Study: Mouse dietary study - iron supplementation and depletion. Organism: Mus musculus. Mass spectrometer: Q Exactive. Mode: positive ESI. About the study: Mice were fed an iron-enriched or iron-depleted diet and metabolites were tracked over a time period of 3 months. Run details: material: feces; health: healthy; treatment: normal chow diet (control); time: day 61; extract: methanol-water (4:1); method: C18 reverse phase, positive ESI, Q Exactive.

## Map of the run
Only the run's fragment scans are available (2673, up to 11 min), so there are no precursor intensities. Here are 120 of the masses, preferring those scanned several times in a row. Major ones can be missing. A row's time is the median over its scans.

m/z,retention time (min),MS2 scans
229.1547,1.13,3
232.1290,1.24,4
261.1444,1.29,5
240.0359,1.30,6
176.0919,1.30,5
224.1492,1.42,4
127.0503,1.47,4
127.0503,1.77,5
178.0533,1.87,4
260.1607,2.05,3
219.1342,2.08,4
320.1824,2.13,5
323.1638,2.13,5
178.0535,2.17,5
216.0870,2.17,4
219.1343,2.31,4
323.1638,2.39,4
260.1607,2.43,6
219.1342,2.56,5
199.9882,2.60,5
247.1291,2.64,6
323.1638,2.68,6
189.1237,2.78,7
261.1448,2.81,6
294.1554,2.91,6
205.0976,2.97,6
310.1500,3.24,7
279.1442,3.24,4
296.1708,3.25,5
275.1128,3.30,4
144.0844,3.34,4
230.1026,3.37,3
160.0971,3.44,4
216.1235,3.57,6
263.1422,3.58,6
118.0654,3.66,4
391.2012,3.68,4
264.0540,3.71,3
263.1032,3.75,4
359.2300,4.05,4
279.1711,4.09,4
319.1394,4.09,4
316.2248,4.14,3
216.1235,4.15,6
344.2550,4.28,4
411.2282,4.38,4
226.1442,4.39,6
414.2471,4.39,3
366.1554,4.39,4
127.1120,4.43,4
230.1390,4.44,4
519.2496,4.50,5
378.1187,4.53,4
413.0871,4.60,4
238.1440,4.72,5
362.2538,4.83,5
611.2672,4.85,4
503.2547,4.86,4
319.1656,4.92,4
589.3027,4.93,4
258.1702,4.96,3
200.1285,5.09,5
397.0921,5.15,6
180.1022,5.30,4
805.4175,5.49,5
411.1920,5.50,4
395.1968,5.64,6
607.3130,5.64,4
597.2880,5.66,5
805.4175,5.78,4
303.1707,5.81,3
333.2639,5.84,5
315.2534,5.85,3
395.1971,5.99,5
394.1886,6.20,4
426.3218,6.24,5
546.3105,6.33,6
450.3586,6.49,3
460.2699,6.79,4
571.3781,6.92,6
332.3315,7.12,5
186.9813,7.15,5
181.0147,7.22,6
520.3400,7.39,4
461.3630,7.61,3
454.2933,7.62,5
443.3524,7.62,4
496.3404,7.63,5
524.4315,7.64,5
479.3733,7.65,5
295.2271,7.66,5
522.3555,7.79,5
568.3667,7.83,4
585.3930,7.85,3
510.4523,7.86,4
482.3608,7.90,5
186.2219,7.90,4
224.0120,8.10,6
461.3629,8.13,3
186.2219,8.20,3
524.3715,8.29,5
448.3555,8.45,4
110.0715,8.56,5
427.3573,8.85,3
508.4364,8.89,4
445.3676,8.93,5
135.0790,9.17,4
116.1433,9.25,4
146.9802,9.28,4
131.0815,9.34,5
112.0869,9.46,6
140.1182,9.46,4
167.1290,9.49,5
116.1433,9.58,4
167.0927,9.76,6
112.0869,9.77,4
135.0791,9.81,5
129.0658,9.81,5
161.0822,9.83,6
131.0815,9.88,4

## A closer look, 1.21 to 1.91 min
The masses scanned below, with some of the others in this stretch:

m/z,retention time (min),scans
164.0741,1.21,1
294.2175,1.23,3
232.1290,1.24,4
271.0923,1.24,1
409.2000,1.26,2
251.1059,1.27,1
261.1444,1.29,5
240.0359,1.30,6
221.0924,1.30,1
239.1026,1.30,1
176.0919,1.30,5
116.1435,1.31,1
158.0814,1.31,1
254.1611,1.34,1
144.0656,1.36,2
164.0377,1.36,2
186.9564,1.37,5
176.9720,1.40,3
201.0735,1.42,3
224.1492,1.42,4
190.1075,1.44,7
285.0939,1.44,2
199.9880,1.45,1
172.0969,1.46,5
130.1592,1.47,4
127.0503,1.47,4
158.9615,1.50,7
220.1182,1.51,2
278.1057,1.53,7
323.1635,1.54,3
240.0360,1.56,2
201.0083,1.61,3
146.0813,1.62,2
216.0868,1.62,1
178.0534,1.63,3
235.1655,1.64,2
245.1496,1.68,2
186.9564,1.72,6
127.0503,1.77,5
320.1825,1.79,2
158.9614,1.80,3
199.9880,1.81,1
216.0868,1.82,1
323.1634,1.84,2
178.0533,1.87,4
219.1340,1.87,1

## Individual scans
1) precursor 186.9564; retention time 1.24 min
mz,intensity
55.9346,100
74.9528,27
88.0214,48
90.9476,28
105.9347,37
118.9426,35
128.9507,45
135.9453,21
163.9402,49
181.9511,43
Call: Likely inorganic or metal-containing ion.

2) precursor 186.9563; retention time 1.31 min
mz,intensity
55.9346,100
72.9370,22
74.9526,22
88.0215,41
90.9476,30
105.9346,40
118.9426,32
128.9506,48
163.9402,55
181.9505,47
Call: Likely inorganic or metal-containing ion.

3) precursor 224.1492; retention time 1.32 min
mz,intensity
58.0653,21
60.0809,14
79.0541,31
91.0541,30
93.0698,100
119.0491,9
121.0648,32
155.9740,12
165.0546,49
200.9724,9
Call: Small ions: 60.0809 C3H10N+, 58.0653 C3H8N+.

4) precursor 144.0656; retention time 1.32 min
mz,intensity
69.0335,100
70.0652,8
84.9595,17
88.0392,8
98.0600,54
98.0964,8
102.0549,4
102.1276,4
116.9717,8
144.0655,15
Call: The ion is C6H10NO3+.
Fragment ions: 69.0335 C4H5O+ (C2H5NO2 lost) | 70.0652 C4H8N+ (C2H2O3 lost) | 88.0392 C3H6NO2+ (C3H4O lost) | 98.0600 C5H8NO+ (CH2O2 lost) | 102.0549 C4H8NO2+ (C2H2O lost) | 144.0655 precursor
Possible structures for C6H9NO3 [M+H]+ (probability): 0.12 2-(2-methylprop-2-enoylamino)acetic acid, C=C(C)C(=O)NCC(=O)O | 0.08 2-Butenoylglycine, CC=CC(=O)NCC(=O)O | 0.80 other

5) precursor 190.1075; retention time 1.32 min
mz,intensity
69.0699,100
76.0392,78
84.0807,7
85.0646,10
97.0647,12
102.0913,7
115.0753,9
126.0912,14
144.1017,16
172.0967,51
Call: The ion is C8H16NO4+.
Fragment ions: 69.0699 C5H9+ | 76.0392 C2H6NO2+ | 84.0807 C5H10N+ | 85.0646 C5H9O+ | 97.0647 C6H9O+ (C2H7NO3 lost) | 102.0913 C5H12NO+ (C3H4O3 lost) | 115.0753 C6H11O2+ (C2H5NO2 lost) | 126.0912 C7H12NO+ (CH2O2 + H2O lost) | 144.1017 C7H14NO2+ (CH2O2 lost) | 172.0967 C8H14NO3+ (H2O lost)

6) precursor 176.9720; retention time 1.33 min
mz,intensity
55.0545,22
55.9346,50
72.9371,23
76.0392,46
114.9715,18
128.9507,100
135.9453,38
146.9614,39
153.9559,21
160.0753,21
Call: Likely inorganic or metal-containing ion.

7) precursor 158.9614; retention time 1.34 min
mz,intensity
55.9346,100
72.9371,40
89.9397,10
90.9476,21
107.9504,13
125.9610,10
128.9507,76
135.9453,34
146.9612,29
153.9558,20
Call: Likely salt cluster ion.

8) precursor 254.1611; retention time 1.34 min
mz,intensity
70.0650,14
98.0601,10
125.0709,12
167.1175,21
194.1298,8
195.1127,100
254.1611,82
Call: [M+H]+ of C11H19N5O2; a weak lead is Verpacamide A, NC(N)=NCCCC1NC(=O)C2CCCN2C1=O or something close to it.
Fragment ions: 70.0650 C4H8N+ | 98.0601 C5H8NO+ | 125.0709 C6H9N2O+ | 167.1175 C9H15N2O+ (C2H5N3O lost) | 195.1127 C10H15N2O2+ (CH5N3 lost) | 254.1611 precursor

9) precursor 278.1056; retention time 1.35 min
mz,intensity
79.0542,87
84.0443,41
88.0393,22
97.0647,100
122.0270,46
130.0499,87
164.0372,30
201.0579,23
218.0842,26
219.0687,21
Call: Likely formula C11H19NO5S ([M+H]+, ion C11H20NO5S+).
Fragment ions: 79.0542 C6H7+ | 84.0443 C4H6NO+ | 88.0393 C3H6NO2+ | 97.0647 C6H9O+ | 122.0270 C3H8NO2S+ | 130.0499 C5H8NO3+ | 164.0372 C5H10NO3S+ | 201.0579 C9H13O3S+ (C2H7NO2 lost) | 218.0842 C9H16NO3S+ (C2H4O2 lost) | 219.0687 C9H15O4S+ (C2H5NO lost)

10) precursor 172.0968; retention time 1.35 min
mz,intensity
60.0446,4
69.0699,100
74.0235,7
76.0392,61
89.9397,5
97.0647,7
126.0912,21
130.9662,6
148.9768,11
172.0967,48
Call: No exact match. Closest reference: 3,4,5,6-Tetrahydrohippuric acid, O=C(O)C=NC(=O)C1CCCCC1 ([M+H]+ 184.0968), shifted by -12.0000 (-C). (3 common, 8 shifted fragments) Formula C8H13NO3, [M+H]+. The link is tentative.
Fragment ions: 69.0699 C5H9+ | 74.0235 C2H4NO2+ (C6H10O lost) | 76.0392 C2H6NO2+ (C6H8O lost) | 97.0647 C6H9O+ (C2H5NO2 lost) | 126.0912 C7H12NO+ (CH2O2 lost) | 172.0967 precursor

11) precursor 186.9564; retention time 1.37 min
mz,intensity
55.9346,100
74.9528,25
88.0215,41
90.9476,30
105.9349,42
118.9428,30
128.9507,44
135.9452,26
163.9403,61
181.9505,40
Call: Likely inorganic or metal-containing ion.

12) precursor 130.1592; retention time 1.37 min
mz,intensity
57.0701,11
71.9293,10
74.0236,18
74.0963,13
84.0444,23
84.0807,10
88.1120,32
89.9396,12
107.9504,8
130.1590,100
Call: Tentative composition C8H20N+.

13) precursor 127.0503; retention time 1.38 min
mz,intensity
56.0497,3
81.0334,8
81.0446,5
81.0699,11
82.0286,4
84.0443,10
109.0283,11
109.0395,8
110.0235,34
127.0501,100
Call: Likely Thymine, Cc1cnc(O)nc1O (C5H6N2O2, [M+H]+).
Fragment ions: 56.0497 C3H6N+ (C2HNO2 lost) | 81.0446 C4H5N2+ (CH2O2 lost) | 82.0286 C4H4NO+ (CH3NO lost) | 84.0443 C4H6NO+ (HNCO lost) | 109.0395 C5H5N2O+ (H2O lost) | 110.0235 C5H4NO2+ (NH3 lost) | 127.0501 precursor
Possible structures for C5H6N2O2 [M+H]+ (probability): 0.88 Thymine, Cc1cnc(O)nc1O | 0.12 other

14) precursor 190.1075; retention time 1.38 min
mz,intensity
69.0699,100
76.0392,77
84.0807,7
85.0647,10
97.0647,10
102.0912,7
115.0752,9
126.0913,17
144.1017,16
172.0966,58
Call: The ion is C8H16NO4+.
Fragment ions: 69.0699 C5H9+ | 76.0392 C2H6NO2+ | 84.0807 C5H10N+ | 85.0647 C5H9O+ | 97.0647 C6H9O+ (C2H7NO3 lost) | 102.0912 C5H12NO+ (C3H4O3 lost) | 115.0752 C6H11O2+ (C2H5NO2 lost) | 126.0913 C7H12NO+ (CH2O2 + H2O lost) | 144.1017 C7H14NO2+ (CH2O2 lost) | 172.0966 C8H14NO3+ (H2O lost)

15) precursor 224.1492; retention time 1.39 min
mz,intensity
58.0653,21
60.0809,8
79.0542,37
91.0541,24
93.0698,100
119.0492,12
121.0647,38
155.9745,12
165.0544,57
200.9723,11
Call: Small ions: 60.0809 C3H10N+, 58.0653 C3H8N+.

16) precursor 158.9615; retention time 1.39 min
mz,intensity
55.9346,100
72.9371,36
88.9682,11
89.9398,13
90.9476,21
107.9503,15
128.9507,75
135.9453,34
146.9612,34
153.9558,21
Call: Likely salt cluster ion.

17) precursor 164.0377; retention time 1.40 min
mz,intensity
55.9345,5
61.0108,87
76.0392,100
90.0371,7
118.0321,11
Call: The ion is C5H10NO3S+. Likely class: Carboxylic acids and derivatives.
Fragment ions: 61.0108 C2H5S+ | 76.0392 C2H6NO2+ (C3H4OS lost) | 90.0371 C3H8NS+ (C2H2O3 lost) | 118.0321 C4H8NOS+ (CH2O2 lost)

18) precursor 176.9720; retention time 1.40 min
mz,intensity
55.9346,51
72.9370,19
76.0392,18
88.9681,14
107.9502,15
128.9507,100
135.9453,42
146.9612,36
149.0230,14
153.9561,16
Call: Likely inorganic or metal-containing ion.

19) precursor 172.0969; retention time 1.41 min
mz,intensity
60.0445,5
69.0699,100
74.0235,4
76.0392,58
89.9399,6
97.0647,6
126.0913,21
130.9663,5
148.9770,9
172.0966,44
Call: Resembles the [M+H]+ spectrum of 3,4,5,6-Tetrahydrohippuric acid (O=C(O)C=NC(=O)C1CCCCC1, m/z 184.0968); the precursor differs by -C. 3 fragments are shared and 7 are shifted. Likely C8H13NO3, observed as [M+H]+. The scaffold is a hypothesis.
Fragment ions: 69.0699 C5H9+ | 74.0235 C2H4NO2+ (C6H10O lost) | 76.0392 C2H6NO2+ (C6H8O lost) | 97.0647 C6H9O+ (C2H5NO2 lost) | 126.0913 C7H12NO+ (CH2O2 lost) | 172.0966 precursor

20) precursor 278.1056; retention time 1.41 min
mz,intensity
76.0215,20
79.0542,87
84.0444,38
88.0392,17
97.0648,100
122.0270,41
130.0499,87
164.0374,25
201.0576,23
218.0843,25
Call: Likely formula C11H19NO5S ([M+H]+, ion C11H20NO5S+).
Fragment ions: 76.0215 C2H6NS+ | 79.0542 C6H7+ | 84.0444 C4H6NO+ | 88.0392 C3H6NO2+ | 97.0648 C6H9O+ | 122.0270 C3H8NO2S+ | 130.0499 C5H8NO3+ | 164.0374 C5H10NO3S+ | 201.0576 C9H13O3S+ (C2H7NO2 lost) | 218.0843 C9H16NO3S+ (C2H4O2 lost)

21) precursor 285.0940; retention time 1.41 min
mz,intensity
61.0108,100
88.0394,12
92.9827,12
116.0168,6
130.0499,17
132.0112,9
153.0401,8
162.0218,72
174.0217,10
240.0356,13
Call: Neutral losses: C2H7N to 240.0356. Small ions: 130.0499 C5H8NO3+, 88.0394 C3H6NO2+.

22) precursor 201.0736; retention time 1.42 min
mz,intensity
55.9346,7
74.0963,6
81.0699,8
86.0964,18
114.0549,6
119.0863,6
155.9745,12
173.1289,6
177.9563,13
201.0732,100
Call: Unknown.

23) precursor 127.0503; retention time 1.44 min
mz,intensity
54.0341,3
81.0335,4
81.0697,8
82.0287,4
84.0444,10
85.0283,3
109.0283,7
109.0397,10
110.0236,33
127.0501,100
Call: [M+H]+ of C5H6N2O2. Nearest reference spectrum Thymine, Cc1cnc(O)nc1O; the fit is partial, so an isomer is as likely.
Fragment ions: 54.0341 C3H4N+ (C2H3NO2 lost) | 82.0287 C4H4NO+ (CH3NO lost) | 84.0444 C4H6NO+ (HNCO lost) | 109.0397 C5H5N2O+ (H2O lost) | 110.0236 C5H4NO2+ (NH3 lost) | 127.0501 precursor

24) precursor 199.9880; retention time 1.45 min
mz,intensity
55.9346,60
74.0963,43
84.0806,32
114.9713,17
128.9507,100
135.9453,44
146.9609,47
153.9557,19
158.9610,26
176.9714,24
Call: Likely inorganic or metal-containing ion.

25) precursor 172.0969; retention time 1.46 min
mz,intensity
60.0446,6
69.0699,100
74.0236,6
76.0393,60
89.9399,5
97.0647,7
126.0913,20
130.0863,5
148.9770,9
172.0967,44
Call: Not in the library, but it fragments like 3,4,5,6-Tetrahydrohippuric acid (O=C(O)C=NC(=O)C1CCCCC1) offset by -12.0000 = -C. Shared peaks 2, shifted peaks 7. Ion C8H14NO3+, neutral C8H13NO3. The link is tentative.
Fragment ions: 69.0699 C5H9+ | 74.0236 C2H4NO2+ (C6H10O lost) | 76.0393 C2H6NO2+ (C6H8O lost) | 97.0647 C6H9O+ (C2H5NO2 lost) | 126.0913 C7H12NO+ (CH2O2 lost) | 130.0863 C6H12NO2+ (C2H2O lost) | 172.0967 precursor

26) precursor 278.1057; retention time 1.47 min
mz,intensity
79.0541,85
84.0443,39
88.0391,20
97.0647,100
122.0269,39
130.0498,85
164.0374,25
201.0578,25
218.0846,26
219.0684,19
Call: The ion is C11H20NO5S+. Likely class: Carboxylic acids and derivatives.
Fragment ions: 79.0541 C6H7+ | 84.0443 C4H6NO+ | 88.0391 C3H6NO2+ | 97.0647 C6H9O+ | 122.0269 C3H8NO2S+ | 130.0498 C5H8NO3+ | 164.0374 C5H10NO3S+ | 201.0578 C9H13O3S+ (C2H7NO2 lost) | 218.0846 C9H16NO3S+ (C2H4O2 lost) | 219.0684 C9H15O4S+ (C2H5NO lost)

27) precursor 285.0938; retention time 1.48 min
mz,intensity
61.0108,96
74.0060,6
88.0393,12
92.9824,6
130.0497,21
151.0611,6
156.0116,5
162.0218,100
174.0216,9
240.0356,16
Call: Neutral losses: C2H7N to 240.0356. Small ions: 130.0497 C5H8NO3+, 88.0393 C3H6NO2+.

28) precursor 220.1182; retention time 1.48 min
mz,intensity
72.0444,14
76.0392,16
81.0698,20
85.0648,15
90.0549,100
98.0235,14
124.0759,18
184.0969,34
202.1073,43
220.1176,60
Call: Tentative: pantothenic acid (C9H17NO5, [M+H]+), CC(C)(CO)C(O)C(=O)NCCC(=O)O, or a close isomer.
Fragment ions: 72.0444 C3H6NO+ | 85.0648 C5H9O+ | 90.0549 C3H8NO2+ | 98.0235 C4H4NO2+ | 124.0759 C7H10NO+ | 184.0969 C9H14NO3+ (2 H2O lost) | 202.1073 C9H16NO4+ (H2O lost) | 220.1176 precursor

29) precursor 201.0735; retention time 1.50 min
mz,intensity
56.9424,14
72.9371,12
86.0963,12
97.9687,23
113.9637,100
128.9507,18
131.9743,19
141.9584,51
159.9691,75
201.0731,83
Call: Unassigned.

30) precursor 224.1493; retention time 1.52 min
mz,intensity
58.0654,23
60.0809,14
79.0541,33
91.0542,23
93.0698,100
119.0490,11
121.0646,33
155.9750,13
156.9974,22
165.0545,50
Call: Small ions: 60.0809 C3H10N+, 58.0654 C3H8N+.

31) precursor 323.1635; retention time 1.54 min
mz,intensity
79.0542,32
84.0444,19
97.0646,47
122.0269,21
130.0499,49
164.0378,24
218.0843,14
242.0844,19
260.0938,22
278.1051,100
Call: Neutral losses: C2H7N to 278.1051. Small ions: 130.0499 C5H8NO3+, 97.0646 C6H9O+, 84.0444 C4H6NO+, 79.0542 C6H7+. Often a marker: 84.0444 (glutamate or glutamine fragment); isomers are possible. Tentative formulas, best first: C13H27N2O5S+ 0.43.

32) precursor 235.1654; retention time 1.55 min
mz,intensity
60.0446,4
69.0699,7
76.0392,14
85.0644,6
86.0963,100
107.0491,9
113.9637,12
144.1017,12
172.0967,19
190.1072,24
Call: Likely formula C10H19NO4 ([M+NH4]+, ion C10H23N2O4+).
Fragment ions: 60.0446 C2H6NO+ | 69.0699 C5H9+ | 76.0392 C2H6NO2+ | 85.0644 C5H9O+ | 86.0963 C5H12N+ | 107.0491 C7H7O+ | 144.1017 C7H14NO2+ (C3H9NO2 lost) | 172.0967 C8H14NO3+ | 190.1072 C8H16NO4+ (C2H7N lost)

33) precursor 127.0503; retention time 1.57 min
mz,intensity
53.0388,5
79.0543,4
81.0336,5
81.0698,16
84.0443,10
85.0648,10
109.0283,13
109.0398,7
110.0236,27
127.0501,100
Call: Likely Thymine, Cc1cnc(O)nc1O (C5H6N2O2, [M+H]+).

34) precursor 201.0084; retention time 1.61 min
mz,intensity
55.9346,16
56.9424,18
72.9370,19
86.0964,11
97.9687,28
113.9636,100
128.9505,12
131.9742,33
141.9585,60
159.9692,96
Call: Likely inorganic or metal-containing ion.

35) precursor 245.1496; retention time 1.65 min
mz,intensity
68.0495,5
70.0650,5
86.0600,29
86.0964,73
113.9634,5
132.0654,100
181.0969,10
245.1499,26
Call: Likely CC(C)CC(N)C(=O)N1CC(O)CC1C(=O)O or a close isomer (C11H20N2O4, [M+H]+). Likely class: Carboxylic acids and derivatives.
Fragment ions: 68.0495 C4H6N+ | 70.0650 C4H8N+ | 86.0600 C4H8NO+ | 86.0964 C5H12N+ | 132.0654 C5H10NO3+ | 181.0969 C9H13N2O2+ | 245.1499 precursor

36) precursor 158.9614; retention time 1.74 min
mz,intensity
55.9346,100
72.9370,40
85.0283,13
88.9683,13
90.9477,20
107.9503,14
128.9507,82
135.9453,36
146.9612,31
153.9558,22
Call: Likely salt cluster ion.

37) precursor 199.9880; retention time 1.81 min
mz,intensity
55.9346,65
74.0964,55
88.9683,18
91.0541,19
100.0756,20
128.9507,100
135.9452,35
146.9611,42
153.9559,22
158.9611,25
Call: Likely inorganic or metal-containing ion.

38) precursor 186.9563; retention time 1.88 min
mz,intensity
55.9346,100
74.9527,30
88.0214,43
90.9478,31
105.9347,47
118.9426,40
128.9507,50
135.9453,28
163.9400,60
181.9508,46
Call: Likely inorganic or metal-containing ion.

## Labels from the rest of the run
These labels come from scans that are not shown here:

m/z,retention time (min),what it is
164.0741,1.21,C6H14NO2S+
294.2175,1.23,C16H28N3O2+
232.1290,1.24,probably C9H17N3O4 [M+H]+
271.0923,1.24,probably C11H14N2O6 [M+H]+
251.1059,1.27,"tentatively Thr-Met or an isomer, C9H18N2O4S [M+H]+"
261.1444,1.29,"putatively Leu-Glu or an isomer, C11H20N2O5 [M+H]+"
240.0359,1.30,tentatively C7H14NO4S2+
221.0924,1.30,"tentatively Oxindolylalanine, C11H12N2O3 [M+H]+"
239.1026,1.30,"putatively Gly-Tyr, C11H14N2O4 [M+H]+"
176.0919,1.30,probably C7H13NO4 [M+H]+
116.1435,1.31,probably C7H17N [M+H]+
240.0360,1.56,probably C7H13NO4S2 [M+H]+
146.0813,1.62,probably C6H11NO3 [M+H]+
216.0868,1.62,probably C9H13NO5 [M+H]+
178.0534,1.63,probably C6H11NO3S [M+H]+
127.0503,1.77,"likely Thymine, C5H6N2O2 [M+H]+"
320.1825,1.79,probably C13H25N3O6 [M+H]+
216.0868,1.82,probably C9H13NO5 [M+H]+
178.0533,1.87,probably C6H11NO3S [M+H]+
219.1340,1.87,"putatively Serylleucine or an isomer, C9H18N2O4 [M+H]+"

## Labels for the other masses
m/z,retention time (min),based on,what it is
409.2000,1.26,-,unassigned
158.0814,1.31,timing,probably [M+H-H2O]+ of the molecule that gives 176.0919 (C7H13NO4)
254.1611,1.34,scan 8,"tentatively Verpacamide A or an isomer, C11H19N5O2 [M+H]+"
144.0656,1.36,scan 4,C6H10NO3+
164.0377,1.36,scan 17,C5H10NO3S+
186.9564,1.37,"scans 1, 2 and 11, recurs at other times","probably an inorganic or metal-containing ion (perhaps background, or a peak's tail)"
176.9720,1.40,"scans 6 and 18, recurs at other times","probably an inorganic or metal-containing ion (perhaps background, or a peak's tail)"
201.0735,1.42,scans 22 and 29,unassigned
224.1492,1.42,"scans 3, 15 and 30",unassigned
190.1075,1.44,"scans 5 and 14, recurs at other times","C8H16NO4+ (perhaps background, or a peak's tail)"
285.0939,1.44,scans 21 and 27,unassigned
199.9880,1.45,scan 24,probably an inorganic or metal-containing ion
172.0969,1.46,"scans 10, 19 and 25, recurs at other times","probably C8H13NO3 [M+H]+ (perhaps background, or a peak's tail)"
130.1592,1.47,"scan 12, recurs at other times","tentatively C8H20N+ (perhaps background, or a peak's tail)"
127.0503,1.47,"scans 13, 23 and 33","likely Thymine, C5H6N2O2 [M+H]+"
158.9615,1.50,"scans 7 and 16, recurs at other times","probably a salt cluster ion (perhaps background, or a peak's tail)"
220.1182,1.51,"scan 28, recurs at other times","tentatively pantothenic acid or an isomer, C9H17NO5 [M+H]+ (perhaps background, or a peak's tail)"
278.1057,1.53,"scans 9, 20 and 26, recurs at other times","probably C11H19NO5S [M+H]+ (perhaps background, or a peak's tail)"
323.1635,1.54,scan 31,unassigned
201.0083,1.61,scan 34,probably an inorganic or metal-containing ion
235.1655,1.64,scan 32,probably C10H19NO4 [M+NH4]+
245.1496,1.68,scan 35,"likely CC(C)CC(N)C(=O)N1CC(O)CC1C(=O)O or an isomer, C11H20N2O4 [M+H]+"
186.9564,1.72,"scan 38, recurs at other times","probably an inorganic or metal-containing ion (perhaps background, or a peak's tail)"
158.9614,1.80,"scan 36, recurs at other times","probably a salt cluster ion (perhaps background, or a peak's tail)"
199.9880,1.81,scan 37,probably an inorganic or metal-containing ion
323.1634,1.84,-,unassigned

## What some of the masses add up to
- At 1.30 min, 2 masses probably come from one molecule, C7H13NO4: 176.0919 [M+H]+ and 158.0814 [M+H-H2O]+.